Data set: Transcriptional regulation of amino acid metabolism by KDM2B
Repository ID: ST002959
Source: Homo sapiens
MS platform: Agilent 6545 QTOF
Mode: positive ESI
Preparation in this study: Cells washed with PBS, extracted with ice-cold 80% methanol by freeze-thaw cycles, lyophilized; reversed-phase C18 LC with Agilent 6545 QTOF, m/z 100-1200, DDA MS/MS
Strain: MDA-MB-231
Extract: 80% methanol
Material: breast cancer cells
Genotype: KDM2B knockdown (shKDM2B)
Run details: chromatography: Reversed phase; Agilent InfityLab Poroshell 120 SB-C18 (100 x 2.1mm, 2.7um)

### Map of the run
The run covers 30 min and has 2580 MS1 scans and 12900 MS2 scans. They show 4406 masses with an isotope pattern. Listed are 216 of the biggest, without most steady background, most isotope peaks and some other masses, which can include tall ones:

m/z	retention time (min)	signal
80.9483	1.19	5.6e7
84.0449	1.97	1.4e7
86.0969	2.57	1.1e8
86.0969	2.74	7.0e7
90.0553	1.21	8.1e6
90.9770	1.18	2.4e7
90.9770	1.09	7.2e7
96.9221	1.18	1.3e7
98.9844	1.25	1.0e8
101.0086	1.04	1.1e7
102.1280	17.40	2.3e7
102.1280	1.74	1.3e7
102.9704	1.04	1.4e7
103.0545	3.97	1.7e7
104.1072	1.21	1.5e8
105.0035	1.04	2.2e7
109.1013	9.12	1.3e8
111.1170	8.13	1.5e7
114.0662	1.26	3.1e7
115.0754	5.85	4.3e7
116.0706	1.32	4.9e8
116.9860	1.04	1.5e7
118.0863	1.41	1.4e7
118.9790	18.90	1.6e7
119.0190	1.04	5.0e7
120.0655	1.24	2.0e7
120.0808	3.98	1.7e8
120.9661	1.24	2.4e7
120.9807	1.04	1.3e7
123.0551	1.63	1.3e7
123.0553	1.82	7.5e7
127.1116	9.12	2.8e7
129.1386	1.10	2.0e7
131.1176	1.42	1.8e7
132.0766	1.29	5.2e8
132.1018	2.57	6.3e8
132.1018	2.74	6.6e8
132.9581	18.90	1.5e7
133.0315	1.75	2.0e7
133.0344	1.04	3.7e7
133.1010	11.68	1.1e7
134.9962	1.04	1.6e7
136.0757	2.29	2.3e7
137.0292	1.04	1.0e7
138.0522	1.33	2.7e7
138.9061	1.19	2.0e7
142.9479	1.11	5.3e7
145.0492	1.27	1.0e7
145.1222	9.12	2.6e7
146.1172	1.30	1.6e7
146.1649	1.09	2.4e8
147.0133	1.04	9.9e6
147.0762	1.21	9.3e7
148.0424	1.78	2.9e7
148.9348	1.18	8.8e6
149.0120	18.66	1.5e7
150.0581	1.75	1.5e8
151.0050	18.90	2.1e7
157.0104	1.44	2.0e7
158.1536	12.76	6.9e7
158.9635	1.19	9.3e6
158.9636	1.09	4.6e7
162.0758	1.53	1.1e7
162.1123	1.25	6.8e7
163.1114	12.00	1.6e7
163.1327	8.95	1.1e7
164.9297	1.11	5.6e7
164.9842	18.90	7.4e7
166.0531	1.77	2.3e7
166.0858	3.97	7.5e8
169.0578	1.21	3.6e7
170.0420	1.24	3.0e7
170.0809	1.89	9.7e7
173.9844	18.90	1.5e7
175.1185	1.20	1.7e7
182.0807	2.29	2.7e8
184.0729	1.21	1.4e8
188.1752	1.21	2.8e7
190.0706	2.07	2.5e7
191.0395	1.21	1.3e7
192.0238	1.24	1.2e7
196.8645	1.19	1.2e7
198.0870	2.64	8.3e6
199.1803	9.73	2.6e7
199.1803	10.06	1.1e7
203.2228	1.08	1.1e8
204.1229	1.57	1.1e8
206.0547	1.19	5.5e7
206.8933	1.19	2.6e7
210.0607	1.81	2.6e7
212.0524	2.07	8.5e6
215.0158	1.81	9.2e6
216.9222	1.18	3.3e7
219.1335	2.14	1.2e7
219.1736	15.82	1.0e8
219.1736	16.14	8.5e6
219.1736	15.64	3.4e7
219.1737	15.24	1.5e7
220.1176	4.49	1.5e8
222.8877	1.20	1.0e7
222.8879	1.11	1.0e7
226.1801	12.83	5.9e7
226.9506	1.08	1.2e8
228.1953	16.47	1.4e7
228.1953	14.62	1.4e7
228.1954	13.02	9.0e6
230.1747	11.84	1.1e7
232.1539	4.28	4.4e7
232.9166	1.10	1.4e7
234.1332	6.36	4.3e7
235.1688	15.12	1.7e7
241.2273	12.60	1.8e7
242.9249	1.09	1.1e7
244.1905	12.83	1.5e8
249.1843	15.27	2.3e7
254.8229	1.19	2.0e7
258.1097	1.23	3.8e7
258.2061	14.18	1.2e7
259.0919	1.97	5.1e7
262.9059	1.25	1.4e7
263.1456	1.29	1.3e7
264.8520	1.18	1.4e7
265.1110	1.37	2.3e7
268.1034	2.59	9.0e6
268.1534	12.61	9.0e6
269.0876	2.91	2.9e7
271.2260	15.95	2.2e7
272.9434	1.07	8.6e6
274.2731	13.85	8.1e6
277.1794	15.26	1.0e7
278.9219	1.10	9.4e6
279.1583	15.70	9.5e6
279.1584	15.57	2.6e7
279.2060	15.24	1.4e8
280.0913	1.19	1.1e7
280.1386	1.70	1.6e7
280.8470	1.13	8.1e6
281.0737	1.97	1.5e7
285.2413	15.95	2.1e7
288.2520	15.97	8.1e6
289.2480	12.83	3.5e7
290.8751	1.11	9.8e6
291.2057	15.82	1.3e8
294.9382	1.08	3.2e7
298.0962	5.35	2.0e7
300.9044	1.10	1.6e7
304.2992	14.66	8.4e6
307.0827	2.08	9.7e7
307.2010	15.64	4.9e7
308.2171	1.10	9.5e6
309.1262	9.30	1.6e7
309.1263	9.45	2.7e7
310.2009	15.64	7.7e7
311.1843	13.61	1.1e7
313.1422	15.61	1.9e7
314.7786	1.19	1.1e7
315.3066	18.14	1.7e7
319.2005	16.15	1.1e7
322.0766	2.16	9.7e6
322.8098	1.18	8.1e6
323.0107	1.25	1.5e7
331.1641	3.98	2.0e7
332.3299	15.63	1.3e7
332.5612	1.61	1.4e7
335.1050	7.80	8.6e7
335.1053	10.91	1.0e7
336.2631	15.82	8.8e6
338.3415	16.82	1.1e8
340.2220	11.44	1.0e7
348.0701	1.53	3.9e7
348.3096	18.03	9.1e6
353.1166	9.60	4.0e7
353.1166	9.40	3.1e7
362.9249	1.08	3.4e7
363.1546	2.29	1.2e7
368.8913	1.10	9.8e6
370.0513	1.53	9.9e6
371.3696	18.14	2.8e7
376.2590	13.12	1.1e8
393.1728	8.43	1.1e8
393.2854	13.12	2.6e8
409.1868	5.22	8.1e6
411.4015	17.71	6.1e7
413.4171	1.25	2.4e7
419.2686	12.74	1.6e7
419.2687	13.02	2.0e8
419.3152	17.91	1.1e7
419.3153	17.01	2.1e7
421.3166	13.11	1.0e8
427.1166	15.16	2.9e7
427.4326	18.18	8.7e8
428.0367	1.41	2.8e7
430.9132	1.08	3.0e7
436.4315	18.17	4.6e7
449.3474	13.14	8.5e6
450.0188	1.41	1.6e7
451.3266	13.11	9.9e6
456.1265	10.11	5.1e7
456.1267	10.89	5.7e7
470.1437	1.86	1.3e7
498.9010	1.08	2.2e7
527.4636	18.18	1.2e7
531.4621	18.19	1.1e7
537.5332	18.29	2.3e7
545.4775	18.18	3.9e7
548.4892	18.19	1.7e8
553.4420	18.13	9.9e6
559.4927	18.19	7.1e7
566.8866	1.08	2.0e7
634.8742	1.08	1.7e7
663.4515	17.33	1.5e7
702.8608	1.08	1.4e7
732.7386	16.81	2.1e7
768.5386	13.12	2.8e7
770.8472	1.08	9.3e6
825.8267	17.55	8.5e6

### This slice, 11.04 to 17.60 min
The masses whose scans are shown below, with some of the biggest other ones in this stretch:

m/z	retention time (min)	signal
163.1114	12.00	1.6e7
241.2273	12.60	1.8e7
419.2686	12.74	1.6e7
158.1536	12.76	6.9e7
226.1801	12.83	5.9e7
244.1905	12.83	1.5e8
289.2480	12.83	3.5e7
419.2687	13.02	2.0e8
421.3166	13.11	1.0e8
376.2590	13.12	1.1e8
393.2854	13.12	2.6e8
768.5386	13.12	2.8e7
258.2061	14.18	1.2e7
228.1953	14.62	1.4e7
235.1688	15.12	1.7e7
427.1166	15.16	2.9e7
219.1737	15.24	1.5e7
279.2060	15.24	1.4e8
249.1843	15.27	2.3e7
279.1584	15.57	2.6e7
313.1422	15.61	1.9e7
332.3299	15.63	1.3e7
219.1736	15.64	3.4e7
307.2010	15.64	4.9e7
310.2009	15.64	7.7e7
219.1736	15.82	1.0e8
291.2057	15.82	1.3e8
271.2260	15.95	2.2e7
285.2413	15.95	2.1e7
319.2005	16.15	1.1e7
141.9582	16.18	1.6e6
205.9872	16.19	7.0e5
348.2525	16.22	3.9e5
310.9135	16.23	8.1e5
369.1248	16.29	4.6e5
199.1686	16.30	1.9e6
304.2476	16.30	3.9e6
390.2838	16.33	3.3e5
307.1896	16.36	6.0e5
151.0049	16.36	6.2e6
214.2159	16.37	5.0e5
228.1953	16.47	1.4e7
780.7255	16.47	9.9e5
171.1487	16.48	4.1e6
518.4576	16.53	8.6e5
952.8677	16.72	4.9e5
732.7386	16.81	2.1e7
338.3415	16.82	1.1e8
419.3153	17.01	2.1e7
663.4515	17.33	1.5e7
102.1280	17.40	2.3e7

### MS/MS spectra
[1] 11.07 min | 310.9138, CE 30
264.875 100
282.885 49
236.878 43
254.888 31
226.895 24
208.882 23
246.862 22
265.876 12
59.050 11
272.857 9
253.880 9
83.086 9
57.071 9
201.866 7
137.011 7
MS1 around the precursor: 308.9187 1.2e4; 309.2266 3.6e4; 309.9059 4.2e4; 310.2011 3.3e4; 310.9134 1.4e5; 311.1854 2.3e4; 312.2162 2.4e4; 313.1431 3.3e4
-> Reads as inorganic or metal-containing ion.

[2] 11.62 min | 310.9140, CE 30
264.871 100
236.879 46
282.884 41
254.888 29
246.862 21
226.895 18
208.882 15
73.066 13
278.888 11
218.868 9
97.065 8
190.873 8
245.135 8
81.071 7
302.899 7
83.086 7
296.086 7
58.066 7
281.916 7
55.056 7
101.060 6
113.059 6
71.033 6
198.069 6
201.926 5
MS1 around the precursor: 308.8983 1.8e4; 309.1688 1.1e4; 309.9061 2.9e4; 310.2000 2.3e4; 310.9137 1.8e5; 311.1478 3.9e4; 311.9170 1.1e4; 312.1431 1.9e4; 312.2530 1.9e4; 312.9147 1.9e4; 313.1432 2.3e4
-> Reads as inorganic or metal-containing ion.

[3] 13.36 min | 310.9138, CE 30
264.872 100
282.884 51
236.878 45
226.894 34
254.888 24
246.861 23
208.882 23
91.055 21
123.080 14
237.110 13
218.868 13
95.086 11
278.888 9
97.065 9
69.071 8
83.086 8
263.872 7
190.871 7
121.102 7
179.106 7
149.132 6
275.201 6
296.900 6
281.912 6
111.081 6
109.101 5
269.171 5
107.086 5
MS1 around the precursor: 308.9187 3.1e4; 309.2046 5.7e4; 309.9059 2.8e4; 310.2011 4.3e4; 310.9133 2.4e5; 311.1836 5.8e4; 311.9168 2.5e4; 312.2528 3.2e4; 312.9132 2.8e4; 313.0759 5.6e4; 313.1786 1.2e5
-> Reads as inorganic or metal-containing ion.

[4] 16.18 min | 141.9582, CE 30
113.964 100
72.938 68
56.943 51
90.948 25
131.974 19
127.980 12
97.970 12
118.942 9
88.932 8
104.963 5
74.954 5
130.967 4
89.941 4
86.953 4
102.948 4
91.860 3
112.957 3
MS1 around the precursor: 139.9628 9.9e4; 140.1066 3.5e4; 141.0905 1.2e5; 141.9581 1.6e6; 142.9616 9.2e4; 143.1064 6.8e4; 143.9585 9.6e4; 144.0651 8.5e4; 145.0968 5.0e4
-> Reads as inorganic or metal-containing ion.

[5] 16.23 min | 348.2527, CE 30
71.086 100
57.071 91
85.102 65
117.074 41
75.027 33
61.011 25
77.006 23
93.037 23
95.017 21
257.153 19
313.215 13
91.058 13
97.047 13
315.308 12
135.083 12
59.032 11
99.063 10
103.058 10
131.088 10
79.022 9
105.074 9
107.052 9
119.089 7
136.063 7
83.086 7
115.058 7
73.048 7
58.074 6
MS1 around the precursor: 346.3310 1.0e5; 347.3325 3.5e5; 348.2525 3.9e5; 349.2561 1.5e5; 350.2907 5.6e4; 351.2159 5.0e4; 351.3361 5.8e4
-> By mass alone: 136.063 C5H6N5+, 85.102 C6H13+, 83.086 C6H11+, 71.086 C5H11+. No confident formula. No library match.

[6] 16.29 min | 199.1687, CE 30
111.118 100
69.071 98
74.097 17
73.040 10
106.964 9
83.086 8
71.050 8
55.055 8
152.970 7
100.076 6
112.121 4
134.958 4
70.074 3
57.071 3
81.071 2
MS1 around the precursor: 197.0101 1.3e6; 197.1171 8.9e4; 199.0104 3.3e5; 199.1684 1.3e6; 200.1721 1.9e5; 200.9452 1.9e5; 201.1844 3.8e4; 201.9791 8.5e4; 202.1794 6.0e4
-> C12H23O2+; most likely C12H22O2 as [M+H]+. No structure assigned.
Annotated peaks:
- 111.118 = C8H15+ loss of C4H8O2
- 83.086 = C6H11+
- 71.050 = C4H7O+
- 69.071 = C5H9+
- 55.055 = C4H7+

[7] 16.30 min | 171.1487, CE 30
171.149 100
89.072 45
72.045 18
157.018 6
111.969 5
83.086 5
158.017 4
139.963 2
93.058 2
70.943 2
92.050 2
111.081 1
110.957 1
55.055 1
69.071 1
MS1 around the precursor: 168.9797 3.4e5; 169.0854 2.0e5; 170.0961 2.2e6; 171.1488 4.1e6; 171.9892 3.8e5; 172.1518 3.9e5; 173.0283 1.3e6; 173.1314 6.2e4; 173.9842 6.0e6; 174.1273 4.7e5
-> [M+H]+ of C9H18N2O; best candidate, uncertain: 3-Cyclohexyl-1,1-dimethylurea, CN(C)C(=O)NC1CCCCC1.
Annotated peaks:
- 171.149 = C9H19N2O+ (precursor)
- 89.072 = C3H9N2O+ loss of C6H10
- 83.086 = C6H11+ loss of C3H8N2O
- 72.045 = C3H6NO+ loss of C6H13N
Candidates for C9H18N2O [M+H]+, with the chance of each:
- 3-Cyclohexyl-1,1-dimethylurea, CN(C)C(=O)NC1CCCCC1, p=64%
- none of these, p=36%

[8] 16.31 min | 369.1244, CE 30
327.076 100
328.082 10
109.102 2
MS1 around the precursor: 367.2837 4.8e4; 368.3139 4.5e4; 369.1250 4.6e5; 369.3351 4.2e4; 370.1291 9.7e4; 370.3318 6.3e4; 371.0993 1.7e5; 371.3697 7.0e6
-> The ion is C21H22O4P+. A better scan would help confirm this.

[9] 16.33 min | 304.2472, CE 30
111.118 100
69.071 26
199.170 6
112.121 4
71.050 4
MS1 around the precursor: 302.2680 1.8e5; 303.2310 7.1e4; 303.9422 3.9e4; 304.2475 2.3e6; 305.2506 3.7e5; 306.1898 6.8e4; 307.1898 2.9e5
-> [M+NH4]+ of C16H30O4, probably 2,2,4-Trimethyl-1,3-pentadienol diisobutyrate, CC(C)C(=O)OCC(C)(C)C(OC(=O)C(C)C)C(C)C. Class: Carboxylic acids and derivatives.
Annotated peaks:
- 199.170 = C12H23O2+
- 111.118 = C8H15+
- 69.071 = C5H9+
Candidates for C16H30O4 [M+NH4]+, with the chance of each:
- 2,2,4-Trimethyl-1,3-pentadienol diisobutyrate, CC(C)C(=O)OCC(C)(C)C(OC(=O)C(C)C)C(C)C, p=87%
- (3-butanoyloxy-2,2,4-trimethylpentyl) butanoate, CCCC(=O)OCC(C)(C)C(OC(=O)CCC)C(C)C, p=4%
- none of these, p=9%

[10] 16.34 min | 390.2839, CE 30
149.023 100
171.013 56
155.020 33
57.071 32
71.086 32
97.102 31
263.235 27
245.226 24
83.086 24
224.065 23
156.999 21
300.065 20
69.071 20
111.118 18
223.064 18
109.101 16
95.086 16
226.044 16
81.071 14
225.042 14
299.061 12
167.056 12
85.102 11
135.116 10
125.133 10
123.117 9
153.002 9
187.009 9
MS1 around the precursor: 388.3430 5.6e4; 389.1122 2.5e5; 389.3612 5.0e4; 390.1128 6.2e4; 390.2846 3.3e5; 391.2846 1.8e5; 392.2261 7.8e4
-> By mass alone: 125.133 C9H17+, 123.117 C9H15+, 111.118 C8H15+, 109.101 C8H13+, 97.102 C7H13+, 95.086 C7H11+, 85.102 C6H13+, 83.086 C6H11+, 81.071 C6H9+, 71.086 C5H11+, 69.071 C5H9+. No confident formula. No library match.

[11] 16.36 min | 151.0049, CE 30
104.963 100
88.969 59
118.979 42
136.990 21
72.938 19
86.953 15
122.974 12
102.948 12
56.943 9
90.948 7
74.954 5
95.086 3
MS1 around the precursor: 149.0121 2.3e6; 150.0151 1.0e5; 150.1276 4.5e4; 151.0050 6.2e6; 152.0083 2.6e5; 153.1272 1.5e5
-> Reads as inorganic or metal-containing ion.

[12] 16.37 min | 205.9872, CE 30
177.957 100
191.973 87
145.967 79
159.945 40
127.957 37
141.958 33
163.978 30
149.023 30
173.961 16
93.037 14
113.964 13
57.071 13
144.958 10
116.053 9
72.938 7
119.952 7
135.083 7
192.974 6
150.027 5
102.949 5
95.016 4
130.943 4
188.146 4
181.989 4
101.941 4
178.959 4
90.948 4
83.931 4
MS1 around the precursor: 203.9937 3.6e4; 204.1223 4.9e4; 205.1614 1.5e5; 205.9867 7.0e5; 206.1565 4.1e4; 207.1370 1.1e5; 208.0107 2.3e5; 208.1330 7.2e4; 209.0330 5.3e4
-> Reads as inorganic or metal-containing ion.

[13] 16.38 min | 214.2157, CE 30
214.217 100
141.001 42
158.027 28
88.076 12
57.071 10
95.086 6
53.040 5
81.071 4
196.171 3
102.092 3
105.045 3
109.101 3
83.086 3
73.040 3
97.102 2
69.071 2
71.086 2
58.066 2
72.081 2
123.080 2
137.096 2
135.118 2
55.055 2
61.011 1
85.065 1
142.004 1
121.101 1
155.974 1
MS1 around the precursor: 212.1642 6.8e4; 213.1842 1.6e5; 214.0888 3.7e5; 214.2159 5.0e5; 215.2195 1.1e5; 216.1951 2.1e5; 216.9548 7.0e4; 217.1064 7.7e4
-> Tentative composition C13H28NO+. This spectrum alone may not be enough to confirm it.

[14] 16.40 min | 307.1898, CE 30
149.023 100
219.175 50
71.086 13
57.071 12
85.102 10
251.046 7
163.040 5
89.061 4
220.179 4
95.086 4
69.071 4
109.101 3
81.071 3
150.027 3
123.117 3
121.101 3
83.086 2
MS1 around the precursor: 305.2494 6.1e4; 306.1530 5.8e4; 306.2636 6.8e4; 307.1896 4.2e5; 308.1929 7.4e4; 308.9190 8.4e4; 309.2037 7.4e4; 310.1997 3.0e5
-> C18H27O4+; most likely C18H26O4 as [M+H]+. No structure assigned. Class: Benzene and substituted derivatives.
Annotated peaks:
- 219.175 = C15H23O+ loss of C3H4O3
- 163.040 = C9H7O3+
- 149.023 = C8H5O3+
- 95.086 = C7H11+
- 85.102 = C6H13+
- 71.086 = C5H11+
- 57.071 = C4H9+

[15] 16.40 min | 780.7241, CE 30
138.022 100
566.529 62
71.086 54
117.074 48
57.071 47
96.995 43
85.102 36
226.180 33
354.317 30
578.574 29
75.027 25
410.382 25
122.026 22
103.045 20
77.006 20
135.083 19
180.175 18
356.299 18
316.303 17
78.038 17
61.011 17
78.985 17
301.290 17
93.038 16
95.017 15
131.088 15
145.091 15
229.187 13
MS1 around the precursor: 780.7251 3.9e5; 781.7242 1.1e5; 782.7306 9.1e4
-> By mass alone: 85.102 C6H13+, 71.086 C5H11+. No confident formula. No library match.

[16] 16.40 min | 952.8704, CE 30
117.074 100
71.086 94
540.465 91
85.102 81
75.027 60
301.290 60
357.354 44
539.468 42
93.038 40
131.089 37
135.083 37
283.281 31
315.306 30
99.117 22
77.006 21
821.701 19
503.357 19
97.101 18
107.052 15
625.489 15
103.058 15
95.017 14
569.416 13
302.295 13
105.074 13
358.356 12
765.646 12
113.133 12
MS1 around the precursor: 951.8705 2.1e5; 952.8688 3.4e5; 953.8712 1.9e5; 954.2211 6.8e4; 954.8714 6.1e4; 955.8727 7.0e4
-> By mass alone: 113.133 C8H17+, 99.117 C7H15+, 97.101 C7H13+, 85.102 C6H13+, 71.086 C5H11+. No confident formula. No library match.

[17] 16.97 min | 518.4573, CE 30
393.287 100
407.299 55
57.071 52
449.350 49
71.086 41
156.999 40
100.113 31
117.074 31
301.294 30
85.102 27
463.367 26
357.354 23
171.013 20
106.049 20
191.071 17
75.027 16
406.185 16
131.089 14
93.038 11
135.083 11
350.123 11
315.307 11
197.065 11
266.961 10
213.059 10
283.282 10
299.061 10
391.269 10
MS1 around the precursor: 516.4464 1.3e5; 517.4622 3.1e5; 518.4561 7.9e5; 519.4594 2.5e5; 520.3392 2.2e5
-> By mass alone: 100.113 C6H14N+, 85.102 C6H13+, 71.086 C5H11+. No confident formula. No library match.

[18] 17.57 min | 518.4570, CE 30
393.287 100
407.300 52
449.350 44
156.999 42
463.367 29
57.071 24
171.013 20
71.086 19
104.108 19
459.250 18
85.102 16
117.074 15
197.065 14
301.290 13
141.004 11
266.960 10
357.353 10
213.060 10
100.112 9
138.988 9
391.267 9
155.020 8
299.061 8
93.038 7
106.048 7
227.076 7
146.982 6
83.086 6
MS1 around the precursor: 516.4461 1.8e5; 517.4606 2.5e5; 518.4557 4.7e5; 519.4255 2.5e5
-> By mass alone: 104.108 C5H14NO+, 100.112 C6H14N+, 85.102 C6H13+, 83.086 C6H11+, 71.086 C5H11+. No confident formula. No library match.

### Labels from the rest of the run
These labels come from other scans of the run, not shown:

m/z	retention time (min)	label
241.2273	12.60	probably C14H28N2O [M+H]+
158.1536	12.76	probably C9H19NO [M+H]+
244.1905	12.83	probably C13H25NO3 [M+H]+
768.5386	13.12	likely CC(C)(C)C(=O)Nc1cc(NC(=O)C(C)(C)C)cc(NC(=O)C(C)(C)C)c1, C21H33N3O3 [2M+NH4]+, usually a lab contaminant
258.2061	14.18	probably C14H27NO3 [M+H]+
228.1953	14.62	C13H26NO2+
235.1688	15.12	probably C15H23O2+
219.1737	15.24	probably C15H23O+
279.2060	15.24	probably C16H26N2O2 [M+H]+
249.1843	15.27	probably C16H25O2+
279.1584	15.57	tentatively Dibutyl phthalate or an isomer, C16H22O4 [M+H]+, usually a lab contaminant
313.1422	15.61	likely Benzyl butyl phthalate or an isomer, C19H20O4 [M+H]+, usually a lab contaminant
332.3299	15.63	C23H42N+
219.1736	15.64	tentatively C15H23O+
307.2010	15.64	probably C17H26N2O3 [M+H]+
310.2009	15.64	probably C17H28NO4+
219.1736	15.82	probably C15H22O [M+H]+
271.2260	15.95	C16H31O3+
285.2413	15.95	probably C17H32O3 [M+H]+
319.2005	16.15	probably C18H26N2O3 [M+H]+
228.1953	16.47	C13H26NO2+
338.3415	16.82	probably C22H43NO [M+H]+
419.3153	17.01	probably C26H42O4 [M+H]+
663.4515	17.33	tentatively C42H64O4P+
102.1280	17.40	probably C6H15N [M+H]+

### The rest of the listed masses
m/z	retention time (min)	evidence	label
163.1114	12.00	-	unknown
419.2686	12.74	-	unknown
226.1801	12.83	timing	probably [M+H-H2O]+ of the molecule that gives 244.1905 (C13H25NO3)
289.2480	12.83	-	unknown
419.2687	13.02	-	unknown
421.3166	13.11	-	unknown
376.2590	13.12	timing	probably [M+H]+ of the molecule that gives 768.5386 (C21H33N3O3), usually a lab contaminant
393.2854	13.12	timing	probably [M+NH4]+ of the molecule that gives 768.5386 (C21H33N3O3), usually a lab contaminant
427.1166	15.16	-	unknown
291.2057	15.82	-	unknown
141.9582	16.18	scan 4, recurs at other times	probably an inorganic or metal-containing ion (perhaps background, or a peak's tail)
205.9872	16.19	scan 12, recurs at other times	probably an inorganic or metal-containing ion (perhaps background, or a peak's tail)
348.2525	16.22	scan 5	unknown
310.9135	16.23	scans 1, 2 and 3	probably an inorganic or metal-containing ion
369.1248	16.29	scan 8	probably C21H22O4P+
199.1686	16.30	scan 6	probably C12H22O2 [M+H]+
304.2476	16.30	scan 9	likely 2,2,4-Trimethyl-1,3-pentadienol diisobutyrate, C16H30O4 [M+NH4]+, usually a lab contaminant
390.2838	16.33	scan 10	unknown
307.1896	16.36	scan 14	probably C18H26O4 [M+H]+
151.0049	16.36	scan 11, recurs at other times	probably an inorganic or metal-containing ion (perhaps background, or a peak's tail)
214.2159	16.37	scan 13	tentatively C13H28NO+
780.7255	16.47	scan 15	unknown
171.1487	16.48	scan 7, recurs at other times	tentatively 3-Cyclohexyl-1,1-dimethylurea, C9H18N2O [M+H]+ (perhaps background, or a peak's tail)
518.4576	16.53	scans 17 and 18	unknown
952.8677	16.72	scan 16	unknown
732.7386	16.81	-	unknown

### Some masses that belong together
- At 12.83 min, 2 masses probably come from one molecule, C13H25NO3: 244.1905 [M+H]+ and 226.1801 [M+H-H2O]+.
- At 13.12 min, 3 masses probably come from one molecule, likely CC(C)(C)C(=O)Nc1cc(NC(=O)C(C)(C)C)cc(NC(=O)C(C)(C)C)c1 (C21H33N3O3), usually a lab contaminant: 768.5386 [2M+NH4]+, 376.2590 [M+H]+ and 393.2854 [M+NH4]+.